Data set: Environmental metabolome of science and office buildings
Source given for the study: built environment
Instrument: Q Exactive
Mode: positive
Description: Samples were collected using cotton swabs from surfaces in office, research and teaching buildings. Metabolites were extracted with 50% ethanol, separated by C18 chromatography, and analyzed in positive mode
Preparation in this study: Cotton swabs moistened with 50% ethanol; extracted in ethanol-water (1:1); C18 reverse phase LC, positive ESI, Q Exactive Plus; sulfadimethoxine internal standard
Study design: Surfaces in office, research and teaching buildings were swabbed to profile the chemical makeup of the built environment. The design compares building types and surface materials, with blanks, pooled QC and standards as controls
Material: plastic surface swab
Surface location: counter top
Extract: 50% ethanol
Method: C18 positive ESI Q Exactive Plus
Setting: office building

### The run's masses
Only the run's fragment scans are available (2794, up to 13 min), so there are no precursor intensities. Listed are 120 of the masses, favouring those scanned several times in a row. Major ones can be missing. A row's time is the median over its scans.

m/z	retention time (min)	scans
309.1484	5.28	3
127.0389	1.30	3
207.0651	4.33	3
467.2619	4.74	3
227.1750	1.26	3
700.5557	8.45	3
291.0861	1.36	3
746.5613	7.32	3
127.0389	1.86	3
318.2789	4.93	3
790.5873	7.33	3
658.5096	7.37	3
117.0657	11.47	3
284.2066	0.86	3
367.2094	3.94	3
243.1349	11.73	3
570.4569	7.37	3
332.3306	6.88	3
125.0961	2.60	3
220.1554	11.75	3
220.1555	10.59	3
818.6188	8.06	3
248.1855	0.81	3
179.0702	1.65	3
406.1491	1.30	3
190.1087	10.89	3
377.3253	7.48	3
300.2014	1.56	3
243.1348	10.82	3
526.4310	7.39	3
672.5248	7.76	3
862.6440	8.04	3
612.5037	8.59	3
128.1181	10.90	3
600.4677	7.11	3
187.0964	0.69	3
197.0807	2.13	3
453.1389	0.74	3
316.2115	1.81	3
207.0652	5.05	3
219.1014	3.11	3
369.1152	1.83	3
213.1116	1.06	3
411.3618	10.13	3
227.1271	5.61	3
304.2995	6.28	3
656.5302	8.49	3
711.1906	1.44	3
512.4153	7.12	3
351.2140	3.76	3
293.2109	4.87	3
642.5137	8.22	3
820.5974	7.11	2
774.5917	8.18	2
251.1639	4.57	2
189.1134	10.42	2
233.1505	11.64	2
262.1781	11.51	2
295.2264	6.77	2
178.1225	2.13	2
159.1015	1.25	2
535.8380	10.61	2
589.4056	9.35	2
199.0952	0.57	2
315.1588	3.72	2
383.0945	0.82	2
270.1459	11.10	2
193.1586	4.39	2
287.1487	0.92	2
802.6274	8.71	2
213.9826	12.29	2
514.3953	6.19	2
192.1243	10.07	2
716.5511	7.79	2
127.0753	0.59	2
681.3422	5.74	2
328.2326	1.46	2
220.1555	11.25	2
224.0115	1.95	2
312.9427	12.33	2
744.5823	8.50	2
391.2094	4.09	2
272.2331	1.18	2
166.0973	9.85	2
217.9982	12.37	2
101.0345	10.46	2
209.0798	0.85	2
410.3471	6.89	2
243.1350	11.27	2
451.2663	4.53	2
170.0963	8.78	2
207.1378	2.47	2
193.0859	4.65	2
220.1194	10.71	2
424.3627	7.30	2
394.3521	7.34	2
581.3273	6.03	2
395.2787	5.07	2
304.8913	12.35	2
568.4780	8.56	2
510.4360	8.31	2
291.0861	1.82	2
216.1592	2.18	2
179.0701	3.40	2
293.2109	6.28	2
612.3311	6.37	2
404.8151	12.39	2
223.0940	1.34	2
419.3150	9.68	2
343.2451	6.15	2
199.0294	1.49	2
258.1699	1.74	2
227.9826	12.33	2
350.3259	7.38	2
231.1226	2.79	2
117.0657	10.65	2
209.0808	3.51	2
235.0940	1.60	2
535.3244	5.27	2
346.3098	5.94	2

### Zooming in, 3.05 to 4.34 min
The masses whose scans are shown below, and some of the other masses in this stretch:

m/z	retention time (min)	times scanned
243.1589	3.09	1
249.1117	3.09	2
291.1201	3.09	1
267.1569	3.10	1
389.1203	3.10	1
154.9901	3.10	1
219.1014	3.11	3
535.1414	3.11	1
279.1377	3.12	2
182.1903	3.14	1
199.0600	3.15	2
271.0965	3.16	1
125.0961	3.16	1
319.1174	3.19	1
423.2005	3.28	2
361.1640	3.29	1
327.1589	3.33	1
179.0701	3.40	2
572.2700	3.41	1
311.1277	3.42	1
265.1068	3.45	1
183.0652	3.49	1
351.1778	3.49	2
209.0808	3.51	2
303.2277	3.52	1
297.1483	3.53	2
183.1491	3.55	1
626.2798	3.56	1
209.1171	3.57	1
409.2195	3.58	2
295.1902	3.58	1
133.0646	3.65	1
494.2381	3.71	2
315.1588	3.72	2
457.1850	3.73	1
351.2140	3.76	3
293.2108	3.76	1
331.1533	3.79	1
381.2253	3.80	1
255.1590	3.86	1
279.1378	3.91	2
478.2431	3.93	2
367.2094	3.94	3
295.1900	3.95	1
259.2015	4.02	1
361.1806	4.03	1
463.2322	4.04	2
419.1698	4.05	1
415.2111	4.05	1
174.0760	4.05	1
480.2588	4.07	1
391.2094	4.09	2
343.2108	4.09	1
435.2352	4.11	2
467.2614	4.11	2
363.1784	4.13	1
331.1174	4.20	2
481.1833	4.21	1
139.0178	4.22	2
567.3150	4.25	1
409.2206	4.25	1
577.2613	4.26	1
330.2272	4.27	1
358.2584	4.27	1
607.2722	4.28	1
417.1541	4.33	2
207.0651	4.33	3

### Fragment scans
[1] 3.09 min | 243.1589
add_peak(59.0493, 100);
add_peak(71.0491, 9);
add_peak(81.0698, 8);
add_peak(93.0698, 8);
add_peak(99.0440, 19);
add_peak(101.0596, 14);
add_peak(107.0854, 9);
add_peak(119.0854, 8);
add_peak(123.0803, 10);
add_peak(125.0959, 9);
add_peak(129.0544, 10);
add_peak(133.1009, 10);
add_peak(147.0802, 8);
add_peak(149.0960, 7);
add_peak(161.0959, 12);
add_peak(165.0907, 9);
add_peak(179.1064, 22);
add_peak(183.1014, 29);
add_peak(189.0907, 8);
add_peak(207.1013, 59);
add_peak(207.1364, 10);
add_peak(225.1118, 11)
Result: Ion formula C13H23O4+; adduct and structure open. Confidence 0.96.
Fragment ions:
  59.0493 = C3H7O+
  71.0491 = C4H7O+
  81.0698 = C6H9+
  93.0698 = C7H9+
  99.0440 = C5H7O2+
  101.0596 = C5H9O2+
  107.0854 = C8H11+
  119.0854 = C9H11+
  123.0803 = C8H11O+
  125.0959 = C8H13O+
  129.0544 = C6H9O3+
  133.1009 = C10H13+
  147.0802 = C10H11O+
  149.0960 = C10H13O+
  161.0959 = C11H13O+
  165.0907 = C10H13O2+
  179.1064 = C11H15O2+
  183.1014 = C10H15O3+ (C3H8O lost)

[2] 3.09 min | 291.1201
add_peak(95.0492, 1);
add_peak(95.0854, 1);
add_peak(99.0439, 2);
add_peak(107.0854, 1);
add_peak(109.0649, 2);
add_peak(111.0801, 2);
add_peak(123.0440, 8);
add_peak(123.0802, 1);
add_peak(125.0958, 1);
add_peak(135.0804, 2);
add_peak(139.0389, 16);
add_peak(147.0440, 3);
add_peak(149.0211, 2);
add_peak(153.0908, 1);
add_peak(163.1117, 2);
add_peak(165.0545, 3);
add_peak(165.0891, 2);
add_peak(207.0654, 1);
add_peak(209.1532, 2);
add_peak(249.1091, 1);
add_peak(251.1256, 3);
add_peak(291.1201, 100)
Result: C14H20NaO5+; most likely C14H20O5 as [M+Na]+. No structure assigned. Confidence 0.89.
Fragment ions:
  95.0492 = C6H7O+
  95.0854 = C7H11+
  99.0439 = C5H7O2+
  107.0854 = C8H11+
  109.0649 = C7H9O+
  111.0801 = C7H11O+
  123.0440 = C7H7O2+
  123.0802 = C8H11O+
  125.0958 = C8H13O+
  135.0804 = C9H11O+
  139.0389 = C7H7O3+
  147.0440 = C9H7O2+
  149.0211 = C6H6NaO3+
  153.0908 = C9H13O2+
  163.1117 = C11H15O+
  165.0545 = C9H9O3+
  165.0891 = C8H14NaO2+
  207.0654 = C11H11O4+
  249.1091 = C12H18NaO4+ (C2H2O lost)
  291.1201 = C14H20NaO5+ (precursor)

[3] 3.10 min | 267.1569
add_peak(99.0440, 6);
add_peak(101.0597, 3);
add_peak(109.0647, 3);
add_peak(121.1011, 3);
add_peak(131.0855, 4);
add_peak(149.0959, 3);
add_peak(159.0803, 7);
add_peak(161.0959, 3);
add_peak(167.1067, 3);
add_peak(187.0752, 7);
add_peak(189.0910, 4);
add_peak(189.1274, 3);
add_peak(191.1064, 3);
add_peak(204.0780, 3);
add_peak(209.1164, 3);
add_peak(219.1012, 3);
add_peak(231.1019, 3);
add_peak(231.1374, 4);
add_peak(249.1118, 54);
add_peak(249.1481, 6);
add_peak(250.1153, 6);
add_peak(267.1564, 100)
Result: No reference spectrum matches. No formula scored well. Small ions: 101.0597 C5H9O2+, 99.0440 C5H7O2+.

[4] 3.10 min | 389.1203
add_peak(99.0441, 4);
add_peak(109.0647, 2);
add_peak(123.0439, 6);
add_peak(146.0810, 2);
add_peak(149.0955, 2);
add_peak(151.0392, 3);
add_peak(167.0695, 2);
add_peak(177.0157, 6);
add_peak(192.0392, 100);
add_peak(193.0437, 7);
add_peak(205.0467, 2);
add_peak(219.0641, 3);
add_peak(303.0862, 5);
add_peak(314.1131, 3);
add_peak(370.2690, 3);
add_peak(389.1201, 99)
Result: C18H22NaO8+; most likely C18H22O8 as [M+Na]+. No structure assigned. Confidence 0.94.
Candidates for C18H22O8 [M+Na]+, with the chance of each:
  COc1cc(C(O)C(CO)Oc2c(OC)cc(O)cc2OC)ccc1O, p=14%
  COc1cc(C(O)COc2c(OC)cc(O)cc2OC)cc(OC)c1O (in silico), p=3%
  not listed, p=83%
Fragment ions:
  123.0439 = C7H7O2+
  177.0157 = C7H6NaO4+
  192.0392 = C8H9NaO4+•
  303.0862 = C16H15O6+
  389.1201 = C18H22NaO8+ (precursor)

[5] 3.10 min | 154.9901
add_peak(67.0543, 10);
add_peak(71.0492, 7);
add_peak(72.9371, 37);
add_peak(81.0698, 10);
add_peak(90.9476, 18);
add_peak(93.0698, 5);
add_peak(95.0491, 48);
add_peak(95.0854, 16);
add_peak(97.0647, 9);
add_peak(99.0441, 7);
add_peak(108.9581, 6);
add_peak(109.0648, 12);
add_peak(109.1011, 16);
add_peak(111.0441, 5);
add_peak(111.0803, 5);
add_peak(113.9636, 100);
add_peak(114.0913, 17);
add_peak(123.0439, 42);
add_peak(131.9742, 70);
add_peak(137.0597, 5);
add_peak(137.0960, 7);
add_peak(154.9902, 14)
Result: Probably not a sample metabolite as such: iron adduct ion, FeC4H7N2O+. Confidence 0.89.

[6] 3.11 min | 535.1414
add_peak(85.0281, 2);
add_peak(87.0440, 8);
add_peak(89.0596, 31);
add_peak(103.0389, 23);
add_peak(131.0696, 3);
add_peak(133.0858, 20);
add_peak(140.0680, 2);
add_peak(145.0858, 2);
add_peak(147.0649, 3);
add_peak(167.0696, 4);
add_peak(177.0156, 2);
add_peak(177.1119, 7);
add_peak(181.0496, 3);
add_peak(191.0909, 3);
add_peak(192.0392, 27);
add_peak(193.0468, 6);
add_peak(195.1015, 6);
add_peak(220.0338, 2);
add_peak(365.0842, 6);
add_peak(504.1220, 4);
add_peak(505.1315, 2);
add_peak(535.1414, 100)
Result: C23H28NaO13+; most likely C23H28O13 as [M+Na]+. No structure assigned. Confidence 0.97. Likely class: Tannins.
Candidates for C23H28O13 [M+Na]+, with the chance of each:
  COc1cc(OC2OC(COC(=O)c3cc(OC)c(O)c(OC)c3)C(O)C(O)C2O)cc(OC)c1O (in silico), p=15%
  COc1cc(C(=O)OCC2OC(Oc3c(OC)cc(O)cc3OC)C(O)C(O)C2O)cc(OC)c1O, p=13%
  COc1cc(C(=O)OCC2OC(Oc3cc(O)c(OC)c(OC)c3)C(O)C(O)C2O)cc(OC)c1O, p=9%
  not listed, p=63%
Fragment ions:
  85.0281 = C4H5O2+
  87.0440 = C4H7O2+
  89.0596 = C4H9O2+
  103.0389 = C4H7O3+
  131.0696 = C6H11O3+
  133.0858 = C6H13O3+
  145.0858 = C7H13O3+
  147.0649 = C6H11O4+
  167.0696 = C9H11O3+
  177.0156 = C7H6NaO4+
  177.1119 = C8H17O4+
  181.0496 = C9H9O4+
  191.0909 = C8H15O5+
  192.0392 = C8H9NaO4+•
  193.0468 = C8H10NaO4+
  195.1015 = C11H15O3+
  365.0842 = C15H18NaO9+
  504.1220 = C22H25NaO12+•
  505.1315 = C22H26NaO12+ (CH2O lost)
  535.1414 = C23H28NaO13+ (precursor)

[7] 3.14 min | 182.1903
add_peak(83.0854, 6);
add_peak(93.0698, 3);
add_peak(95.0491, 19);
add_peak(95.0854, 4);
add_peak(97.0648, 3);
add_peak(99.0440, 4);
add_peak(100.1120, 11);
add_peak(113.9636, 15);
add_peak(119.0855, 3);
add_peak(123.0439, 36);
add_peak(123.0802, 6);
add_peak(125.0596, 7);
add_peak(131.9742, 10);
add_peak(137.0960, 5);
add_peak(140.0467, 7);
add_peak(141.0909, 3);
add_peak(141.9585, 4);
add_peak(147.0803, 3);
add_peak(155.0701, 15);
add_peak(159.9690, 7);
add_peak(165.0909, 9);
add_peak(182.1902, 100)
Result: Best ion formula, uncertain: C12H24N+.

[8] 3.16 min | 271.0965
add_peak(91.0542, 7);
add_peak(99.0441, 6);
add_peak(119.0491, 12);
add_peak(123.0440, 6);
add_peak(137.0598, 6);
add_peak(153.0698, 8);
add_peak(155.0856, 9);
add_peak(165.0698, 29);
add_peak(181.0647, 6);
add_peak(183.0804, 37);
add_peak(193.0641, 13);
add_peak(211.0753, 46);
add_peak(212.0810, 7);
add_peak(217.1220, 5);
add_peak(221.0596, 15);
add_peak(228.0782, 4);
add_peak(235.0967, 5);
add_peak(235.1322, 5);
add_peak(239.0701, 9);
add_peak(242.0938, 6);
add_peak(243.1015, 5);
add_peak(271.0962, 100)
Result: Tentatively COc1cc(C=Cc2ccc(O)c(C=O)c2)ccc1O or a related isomer (C16H14O4, [M+H]+). Confidence 0.51. Likely class: Stilbenes.
Candidates for C16H14O4 [M+H]+, with the chance of each:
  COc1cc(C=Cc2ccc(O)c(C=O)c2)ccc1O, p=12%
  COc1cc(C=Cc2ccc(O)cc2)cc(C=O)c1O (in silico), p=5%
  not listed, p=83%
Fragment ions:
  91.0542 = C7H7+
  99.0441 = C5H7O2+
  119.0491 = C8H7O+
  123.0440 = C7H7O2+
  137.0598 = C8H9O2+
  153.0698 = C12H9+
  155.0856 = C12H11+
  165.0698 = C13H9+
  181.0647 = C13H9O+ (C3H6O3 lost)
  183.0804 = C13H11O+ (C3H4O3 lost)
  193.0641 = C14H9O+ (C2H6O3 lost)
  211.0753 = C14H11O2+ (C2H4O2 lost)
  221.0596 = C15H9O2+
  239.0701 = C15H11O3+ (CH4O lost)
  242.0938 = C15H14O3+•
  243.1015 = C15H15O3+ (CO lost)
  271.0962 = C16H15O4+ (precursor)

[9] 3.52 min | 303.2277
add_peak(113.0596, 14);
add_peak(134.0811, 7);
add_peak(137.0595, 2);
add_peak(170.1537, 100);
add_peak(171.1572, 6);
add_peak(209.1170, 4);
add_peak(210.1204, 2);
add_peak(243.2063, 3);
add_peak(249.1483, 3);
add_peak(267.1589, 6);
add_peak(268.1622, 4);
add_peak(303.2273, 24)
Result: C15H31N2O4+; most likely C15H30N2O4 as [M+H]+. No structure assigned. Confidence 0.84.
Candidates for C15H30N2O4 [M+H]+, with the chance of each:
  CCCCCCCC(=O)NCCN(CCO)CCC(=O)O, p=48%
  not listed, p=52%
Fragment ions:
  113.0596 = C6H9O2+
  134.0811 = C5H12NO3+
  170.1537 = C10H20NO+
  303.2273 = C15H31N2O4+ (precursor)

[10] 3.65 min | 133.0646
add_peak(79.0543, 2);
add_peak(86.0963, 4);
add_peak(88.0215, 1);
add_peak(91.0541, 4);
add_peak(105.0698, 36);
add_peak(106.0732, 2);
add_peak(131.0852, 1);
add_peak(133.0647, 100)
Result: Putatively cinnamaldehyde (C9H8O, [M+H]+): O=CC=Cc1ccccc1 Regioisomers cannot be ruled out by MS2. (Cinnamaldehydes).
Fragment ions:
  79.0543 = C6H7+ (C3H2O lost)
  91.0541 = C7H7+ (C2H2O lost)
  105.0698 = C8H9+ (CO lost)
  133.0647 = C9H9O+ (precursor)

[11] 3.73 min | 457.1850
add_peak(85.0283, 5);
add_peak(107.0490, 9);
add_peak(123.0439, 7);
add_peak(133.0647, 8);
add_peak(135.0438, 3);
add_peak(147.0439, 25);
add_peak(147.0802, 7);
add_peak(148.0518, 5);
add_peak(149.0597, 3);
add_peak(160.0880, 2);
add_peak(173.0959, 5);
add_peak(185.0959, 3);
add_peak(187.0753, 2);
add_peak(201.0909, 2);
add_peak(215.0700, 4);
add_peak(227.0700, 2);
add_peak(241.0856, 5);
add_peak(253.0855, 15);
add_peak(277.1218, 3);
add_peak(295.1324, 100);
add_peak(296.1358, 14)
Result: Ion formula C25H29O8+; adduct and structure open. Confidence 0.93.
Fragment ions:
  85.0283 = C4H5O2+
  107.0490 = C7H7O+
  123.0439 = C7H7O2+
  133.0647 = C9H9O+
  147.0439 = C9H7O2+
  147.0802 = C10H11O+
  173.0959 = C12H13O+
  215.0700 = C13H11O3+
  241.0856 = C15H13O3+
  253.0855 = C16H13O3+
  295.1324 = C19H19O3+

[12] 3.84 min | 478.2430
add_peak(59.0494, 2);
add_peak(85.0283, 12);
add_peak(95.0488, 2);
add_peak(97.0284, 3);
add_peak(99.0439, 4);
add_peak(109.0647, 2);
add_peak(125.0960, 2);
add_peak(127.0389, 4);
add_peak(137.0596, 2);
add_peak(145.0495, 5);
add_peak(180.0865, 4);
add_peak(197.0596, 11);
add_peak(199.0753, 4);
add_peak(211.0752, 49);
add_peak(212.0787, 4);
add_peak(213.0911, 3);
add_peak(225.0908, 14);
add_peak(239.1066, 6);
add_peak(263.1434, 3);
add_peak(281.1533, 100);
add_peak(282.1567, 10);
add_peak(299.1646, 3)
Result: C25H36NO8+; most likely C25H32O8 as [M+NH4]+. No structure assigned. Confidence 0.98.
Fragment ions:
  85.0283 = C4H5O2+
  127.0389 = C6H7O3+
  145.0495 = C6H9O4+
  197.0596 = C13H9O2+
  199.0753 = C13H11O2+
  211.0752 = C14H11O2+
  225.0908 = C15H13O2+
  239.1066 = C16H15O2+
  281.1533 = C19H21O2+

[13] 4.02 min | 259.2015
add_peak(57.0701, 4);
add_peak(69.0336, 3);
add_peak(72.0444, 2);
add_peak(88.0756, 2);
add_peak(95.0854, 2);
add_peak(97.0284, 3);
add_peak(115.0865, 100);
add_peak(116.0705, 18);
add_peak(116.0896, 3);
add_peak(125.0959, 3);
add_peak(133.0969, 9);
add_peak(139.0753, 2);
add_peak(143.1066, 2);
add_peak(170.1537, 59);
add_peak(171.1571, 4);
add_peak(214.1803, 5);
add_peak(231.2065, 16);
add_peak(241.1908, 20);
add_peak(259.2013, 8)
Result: C13H27N2O3+; most likely C13H26N2O3 as [M+H]+. No structure assigned. Confidence 0.79.
Fragment ions:
  115.0865 = C5H11N2O+
  116.0705 = C5H10NO2+
  133.0969 = C5H13N2O2+
  170.1537 = C10H20NO+ (C3H7NO2 lost)
  214.1803 = C12H24NO2+ (CH3NO lost)
  231.2065 = C12H27N2O2+ (CO lost)
  241.1908 = C13H25N2O2+ (H2O lost)
  259.2013 = C13H27N2O3+ (precursor)

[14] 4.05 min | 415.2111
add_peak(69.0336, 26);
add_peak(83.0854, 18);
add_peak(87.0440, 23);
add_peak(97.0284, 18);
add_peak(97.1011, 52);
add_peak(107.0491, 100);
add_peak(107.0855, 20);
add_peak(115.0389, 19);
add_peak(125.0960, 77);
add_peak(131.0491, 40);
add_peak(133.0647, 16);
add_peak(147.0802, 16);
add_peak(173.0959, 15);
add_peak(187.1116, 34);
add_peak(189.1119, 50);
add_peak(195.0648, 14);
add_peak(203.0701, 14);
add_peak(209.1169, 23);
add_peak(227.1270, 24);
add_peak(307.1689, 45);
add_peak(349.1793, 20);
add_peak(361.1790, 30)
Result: Ion formula C24H31O6+; adduct and structure open. Confidence 0.98.
Fragment ions:
  69.0336 = C4H5O+
  83.0854 = C6H11+
  87.0440 = C4H7O2+
  97.0284 = C5H5O2+
  97.1011 = C7H13+
  107.0491 = C7H7O+
  107.0855 = C8H11+
  115.0389 = C5H7O3+
  125.0960 = C8H13O+
  131.0491 = C9H7O+
  133.0647 = C9H9O+
  147.0802 = C10H11O+
  173.0959 = C12H13O+
  187.1116 = C13H15O+
  189.1119 = C9H17O4+
  195.0648 = C10H11O4+
  203.0701 = C12H11O3+
  209.1169 = C12H17O3+
  227.1270 = C12H19O4+
  307.1689 = C21H23O2+
  349.1793 = C23H25O3+
  361.1790 = C24H25O3+ (3 H2O lost)

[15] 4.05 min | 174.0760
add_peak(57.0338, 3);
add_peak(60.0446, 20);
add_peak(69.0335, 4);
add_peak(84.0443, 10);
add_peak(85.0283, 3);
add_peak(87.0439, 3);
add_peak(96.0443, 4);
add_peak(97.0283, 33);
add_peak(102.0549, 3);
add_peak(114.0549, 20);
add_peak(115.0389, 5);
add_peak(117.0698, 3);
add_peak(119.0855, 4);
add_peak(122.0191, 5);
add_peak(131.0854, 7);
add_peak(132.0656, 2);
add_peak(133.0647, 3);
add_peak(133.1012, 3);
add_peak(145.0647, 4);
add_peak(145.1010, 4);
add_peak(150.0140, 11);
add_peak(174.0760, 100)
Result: Ion formula C7H12NO4+; adduct and structure open. Confidence 1.00.
Fragment ions:
  57.0338 = C3H5O+
  60.0446 = C2H6NO+
  69.0335 = C4H5O+
  84.0443 = C4H6NO+ (C3H6O3 lost)
  85.0283 = C4H5O2+ (C3H7NO2 lost)
  87.0439 = C4H7O2+ (C3H5NO2 lost)
  96.0443 = C5H6NO+ (C2H6O3 lost)
  97.0283 = C5H5O2+ (C2H7NO2 lost)
  102.0549 = C4H8NO2+ (C3H4O2 lost)
  114.0549 = C5H8NO2+ (C2H4O2 lost)
  115.0389 = C5H7O3+ (C2H5NO lost)
  132.0656 = C5H10NO3+ (C2H2O lost)
  174.0760 = C7H12NO4+ (precursor)

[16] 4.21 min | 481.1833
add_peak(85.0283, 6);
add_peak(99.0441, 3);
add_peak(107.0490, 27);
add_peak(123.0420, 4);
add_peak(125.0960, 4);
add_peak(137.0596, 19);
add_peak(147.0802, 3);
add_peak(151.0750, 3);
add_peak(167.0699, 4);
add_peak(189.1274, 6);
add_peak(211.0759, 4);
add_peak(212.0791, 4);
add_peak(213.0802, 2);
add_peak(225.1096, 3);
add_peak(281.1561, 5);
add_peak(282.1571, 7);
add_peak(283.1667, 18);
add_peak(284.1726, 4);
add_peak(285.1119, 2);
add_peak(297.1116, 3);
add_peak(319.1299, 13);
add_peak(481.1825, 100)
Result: C25H30NaO8+; most likely C25H30O8 as [M+Na]+. No structure assigned. Confidence 0.97.
Fragment ions:
  85.0283 = C4H5O2+
  99.0441 = C5H7O2+
  107.0490 = C7H7O+
  123.0420 = C5H8NaO2+
  125.0960 = C8H13O+
  137.0596 = C8H9O2+
  147.0802 = C10H11O+
  151.0750 = C9H11O2+
  167.0699 = C9H11O3+
  189.1274 = C13H17O+
  211.0759 = C14H11O2+
  225.1096 = C10H18NaO4+
  283.1667 = C17H24NaO2+
  285.1119 = C17H17O4+
  297.1116 = C18H17O4+
  319.1299 = C19H20NaO3+
  481.1825 = C25H30NaO8+ (precursor)

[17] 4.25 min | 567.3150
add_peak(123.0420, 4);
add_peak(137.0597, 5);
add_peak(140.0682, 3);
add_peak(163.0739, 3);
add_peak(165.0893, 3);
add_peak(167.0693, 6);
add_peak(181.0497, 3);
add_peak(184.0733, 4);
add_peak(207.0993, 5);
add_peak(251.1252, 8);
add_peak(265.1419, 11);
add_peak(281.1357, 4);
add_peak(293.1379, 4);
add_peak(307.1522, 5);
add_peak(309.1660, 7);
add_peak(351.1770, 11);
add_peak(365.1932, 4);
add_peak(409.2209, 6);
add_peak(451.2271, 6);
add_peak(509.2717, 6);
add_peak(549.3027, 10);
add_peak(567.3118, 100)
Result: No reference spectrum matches. Candidate ion formulas, none certain: C29H44N4NaO6+ 0.28. Small ions: 137.0597 C8H9O2+.

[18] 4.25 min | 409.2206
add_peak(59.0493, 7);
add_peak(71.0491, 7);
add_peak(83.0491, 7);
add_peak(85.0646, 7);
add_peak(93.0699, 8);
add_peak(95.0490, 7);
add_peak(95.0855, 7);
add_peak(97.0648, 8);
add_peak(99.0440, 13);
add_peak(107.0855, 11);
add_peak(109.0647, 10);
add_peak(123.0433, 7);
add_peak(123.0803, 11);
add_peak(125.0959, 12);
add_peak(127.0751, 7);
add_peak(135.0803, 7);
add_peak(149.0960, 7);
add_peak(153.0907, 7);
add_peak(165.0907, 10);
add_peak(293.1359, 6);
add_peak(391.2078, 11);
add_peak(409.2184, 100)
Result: C20H34NaO7+; most likely C20H34O7 as [M+Na]+. No structure assigned. Confidence 0.83.
Fragment ions:
  59.0493 = C3H7O+
  71.0491 = C4H7O+
  83.0491 = C5H7O+
  85.0646 = C5H9O+
  93.0699 = C7H9+
  95.0490 = C6H7O+
  95.0855 = C7H11+
  97.0648 = C6H9O+
  99.0440 = C5H7O2+
  107.0855 = C8H11+
  109.0647 = C7H9O+
  123.0433 = C7H7O2+
  123.0803 = C8H11O+
  125.0959 = C8H13O+
  127.0751 = C7H11O2+
  135.0803 = C9H11O+
  149.0960 = C10H13O+
  153.0907 = C9H13O2+
  165.0907 = C10H13O2+
  293.1359 = C14H22NaO5+
  391.2078 = C20H32NaO6+ (H2O lost)
  409.2184 = C20H34NaO7+ (precursor)

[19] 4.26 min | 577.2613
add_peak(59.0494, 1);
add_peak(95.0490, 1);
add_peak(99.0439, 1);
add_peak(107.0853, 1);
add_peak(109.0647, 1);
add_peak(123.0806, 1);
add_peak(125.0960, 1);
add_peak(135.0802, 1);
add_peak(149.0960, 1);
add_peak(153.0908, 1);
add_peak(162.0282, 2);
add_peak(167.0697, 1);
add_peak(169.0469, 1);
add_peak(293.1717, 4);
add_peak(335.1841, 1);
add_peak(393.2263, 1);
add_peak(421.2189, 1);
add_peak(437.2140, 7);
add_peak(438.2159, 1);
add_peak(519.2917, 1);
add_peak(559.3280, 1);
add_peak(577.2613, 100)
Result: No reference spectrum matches. Candidate ion formulas, none certain: C28H42NaO11+ 0.16. Small ions: 149.0960 C10H13O+, 135.0802 C9H11O+, 125.0960 C8H13O+, 123.0806 C8H11O+, 109.0647 C7H9O+, 107.0853 C8H11+, 99.0439 C5H7O2+, 95.0490 C6H7O+, 59.0494 C3H7O+.

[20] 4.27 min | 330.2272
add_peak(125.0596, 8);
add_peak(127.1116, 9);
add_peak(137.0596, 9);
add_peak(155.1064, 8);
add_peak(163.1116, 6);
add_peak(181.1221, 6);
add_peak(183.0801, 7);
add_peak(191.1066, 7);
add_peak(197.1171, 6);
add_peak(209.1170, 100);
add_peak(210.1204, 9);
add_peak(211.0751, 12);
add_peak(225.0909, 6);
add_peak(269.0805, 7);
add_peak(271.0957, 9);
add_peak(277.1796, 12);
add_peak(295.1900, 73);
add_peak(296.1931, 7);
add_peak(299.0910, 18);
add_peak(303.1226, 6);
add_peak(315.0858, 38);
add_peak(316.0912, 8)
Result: C17H32NO5+; most likely C17H28O5 as [M+NH4]+. No structure assigned. Some main peaks are unassigned, so the spectrum may be mixed.

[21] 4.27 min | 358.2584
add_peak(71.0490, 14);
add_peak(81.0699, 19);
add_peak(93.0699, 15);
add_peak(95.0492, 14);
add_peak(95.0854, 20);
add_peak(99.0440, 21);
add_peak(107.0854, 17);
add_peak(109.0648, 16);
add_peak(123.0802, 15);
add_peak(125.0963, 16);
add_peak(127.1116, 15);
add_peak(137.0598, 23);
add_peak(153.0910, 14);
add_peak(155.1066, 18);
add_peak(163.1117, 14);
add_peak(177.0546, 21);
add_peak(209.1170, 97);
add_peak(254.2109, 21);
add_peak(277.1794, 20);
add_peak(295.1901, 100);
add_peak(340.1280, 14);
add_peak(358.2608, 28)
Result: Ion formula C19H36NO5+; adduct and structure open. A better scan would help confirm this. Confidence 0.93.
Fragment ions:
  71.0490 = C4H7O+
  81.0699 = C6H9+
  93.0699 = C7H9+
  95.0492 = C6H7O+
  95.0854 = C7H11+
  99.0440 = C5H7O2+
  107.0854 = C8H11+
  109.0648 = C7H9O+
  123.0802 = C8H11O+
  125.0963 = C8H13O+
  127.1116 = C8H15O+
  137.0598 = C8H9O2+
  153.0910 = C9H13O2+
  155.1066 = C9H15O2+
  163.1117 = C11H15O+
  177.0546 = C10H9O3+
  254.2109 = C15H28NO2+
  277.1794 = C17H25O3+
  295.1901 = C17H27O4+
  358.2608 = C19H36NO5+ (precursor)

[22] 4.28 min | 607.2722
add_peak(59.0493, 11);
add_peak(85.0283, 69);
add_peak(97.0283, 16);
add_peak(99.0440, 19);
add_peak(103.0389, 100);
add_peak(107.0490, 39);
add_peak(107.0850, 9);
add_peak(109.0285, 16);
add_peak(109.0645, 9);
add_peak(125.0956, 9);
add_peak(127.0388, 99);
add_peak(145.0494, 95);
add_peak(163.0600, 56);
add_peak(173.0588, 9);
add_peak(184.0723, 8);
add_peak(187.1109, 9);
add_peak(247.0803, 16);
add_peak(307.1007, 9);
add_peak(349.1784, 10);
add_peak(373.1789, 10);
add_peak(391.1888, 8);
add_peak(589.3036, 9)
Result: C31H43O12+; most likely C31H42O12 as [M+H]+. No structure assigned. Confidence 0.86.
Candidates for C31H42O12 [M+H]+, with the chance of each:
  CC(O)(CC(=O)O)CC(=O)OCC1OC(OC(CCCCc2ccc(O)cc2)CCc2ccc(O)cc2)C(O)C(O)C1O (in silico), p=13%
  not listed, p=87%
Fragment ions:
  59.0493 = C3H7O+
  85.0283 = C4H5O2+
  97.0283 = C5H5O2+
  99.0440 = C5H7O2+
  103.0389 = C4H7O3+
  107.0490 = C7H7O+
  107.0850 = C8H11+
  109.0285 = C6H5O2+
  109.0645 = C7H9O+
  125.0956 = C8H13O+
  127.0388 = C6H7O3+
  145.0494 = C6H9O4+
  163.0600 = C6H11O5+
  173.0588 = C11H9O2+
  187.1109 = C13H15O+
  247.0803 = C10H15O7+
  349.1784 = C23H25O3+

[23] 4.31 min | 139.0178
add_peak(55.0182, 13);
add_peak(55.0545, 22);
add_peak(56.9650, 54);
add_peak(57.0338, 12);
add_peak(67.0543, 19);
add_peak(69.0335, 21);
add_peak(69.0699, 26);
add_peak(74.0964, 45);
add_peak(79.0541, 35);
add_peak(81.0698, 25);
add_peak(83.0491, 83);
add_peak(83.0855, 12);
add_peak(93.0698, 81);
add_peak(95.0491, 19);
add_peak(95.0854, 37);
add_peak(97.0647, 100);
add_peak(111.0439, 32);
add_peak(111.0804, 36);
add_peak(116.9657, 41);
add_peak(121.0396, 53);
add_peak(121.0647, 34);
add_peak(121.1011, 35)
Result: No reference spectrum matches. No formula scored well. Small ions: 57.0338 C3H5O+, 55.0545 C4H7+.

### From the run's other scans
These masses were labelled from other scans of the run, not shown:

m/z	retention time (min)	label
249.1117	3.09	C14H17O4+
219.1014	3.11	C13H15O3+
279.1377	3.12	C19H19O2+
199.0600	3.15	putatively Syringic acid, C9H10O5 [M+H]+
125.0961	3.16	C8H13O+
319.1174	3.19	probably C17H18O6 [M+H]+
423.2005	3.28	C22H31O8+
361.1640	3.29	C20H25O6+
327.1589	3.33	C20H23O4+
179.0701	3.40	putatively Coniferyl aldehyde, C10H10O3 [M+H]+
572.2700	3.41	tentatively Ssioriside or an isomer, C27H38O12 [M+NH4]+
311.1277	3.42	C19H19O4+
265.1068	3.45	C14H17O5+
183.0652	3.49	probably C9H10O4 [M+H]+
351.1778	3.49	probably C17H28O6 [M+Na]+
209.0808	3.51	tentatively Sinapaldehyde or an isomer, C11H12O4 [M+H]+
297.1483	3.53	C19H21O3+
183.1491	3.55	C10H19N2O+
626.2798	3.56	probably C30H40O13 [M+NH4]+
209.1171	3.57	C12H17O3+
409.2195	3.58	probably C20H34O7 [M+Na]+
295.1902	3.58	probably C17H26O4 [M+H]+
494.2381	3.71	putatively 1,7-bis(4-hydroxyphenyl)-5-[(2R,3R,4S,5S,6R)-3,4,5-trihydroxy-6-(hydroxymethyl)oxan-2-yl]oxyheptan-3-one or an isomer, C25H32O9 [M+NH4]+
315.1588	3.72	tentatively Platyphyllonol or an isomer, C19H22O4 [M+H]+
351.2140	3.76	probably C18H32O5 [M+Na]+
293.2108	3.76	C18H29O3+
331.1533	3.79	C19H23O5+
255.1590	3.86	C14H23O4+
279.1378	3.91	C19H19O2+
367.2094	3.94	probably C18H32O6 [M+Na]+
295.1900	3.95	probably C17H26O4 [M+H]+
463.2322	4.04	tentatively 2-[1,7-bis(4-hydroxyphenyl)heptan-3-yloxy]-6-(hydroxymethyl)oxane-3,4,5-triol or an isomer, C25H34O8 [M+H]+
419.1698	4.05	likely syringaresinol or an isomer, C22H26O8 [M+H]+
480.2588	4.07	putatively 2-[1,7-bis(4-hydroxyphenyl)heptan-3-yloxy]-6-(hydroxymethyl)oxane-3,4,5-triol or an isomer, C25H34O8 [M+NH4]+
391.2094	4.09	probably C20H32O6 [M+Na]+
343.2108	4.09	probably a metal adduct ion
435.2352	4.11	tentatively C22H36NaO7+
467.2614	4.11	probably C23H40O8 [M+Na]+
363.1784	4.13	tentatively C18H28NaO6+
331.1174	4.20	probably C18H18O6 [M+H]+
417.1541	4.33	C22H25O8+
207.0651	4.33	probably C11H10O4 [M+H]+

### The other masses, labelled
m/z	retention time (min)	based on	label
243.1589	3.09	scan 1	C13H23O4+
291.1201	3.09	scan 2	probably C14H20O5 [M+Na]+
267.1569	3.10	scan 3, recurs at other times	no label (perhaps background, or a peak's tail)
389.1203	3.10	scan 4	probably C18H22O8 [M+Na]+
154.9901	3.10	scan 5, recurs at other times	probably an iron adduct ion (perhaps background, or a peak's tail)
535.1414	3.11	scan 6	probably C23H28O13 [M+Na]+
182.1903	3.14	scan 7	tentatively C12H24N+
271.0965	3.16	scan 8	tentatively COc1cc(C=Cc2ccc(O)c(C=O)c2)ccc1O or an isomer, C16H14O4 [M+H]+
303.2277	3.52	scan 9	probably C15H30N2O4 [M+H]+
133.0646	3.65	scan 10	putatively cinnamaldehyde, C9H8O [M+H]+
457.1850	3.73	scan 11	C25H29O8+
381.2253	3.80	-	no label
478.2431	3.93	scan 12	probably C25H32O8 [M+NH4]+
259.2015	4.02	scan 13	probably C13H26N2O3 [M+H]+
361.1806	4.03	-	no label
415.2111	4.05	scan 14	C24H31O6+
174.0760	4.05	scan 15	C7H12NO4+
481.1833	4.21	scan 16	probably C25H30O8 [M+Na]+
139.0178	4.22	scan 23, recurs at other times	no label (perhaps background, or a peak's tail)
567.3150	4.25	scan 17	no label
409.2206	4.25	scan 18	probably C20H34O7 [M+Na]+
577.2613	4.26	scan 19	no label
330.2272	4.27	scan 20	probably C17H28O5 [M+NH4]+ (the spectrum may be mixed)
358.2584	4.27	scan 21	probably C19H36NO5+
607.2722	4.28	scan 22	probably C31H42O12 [M+H]+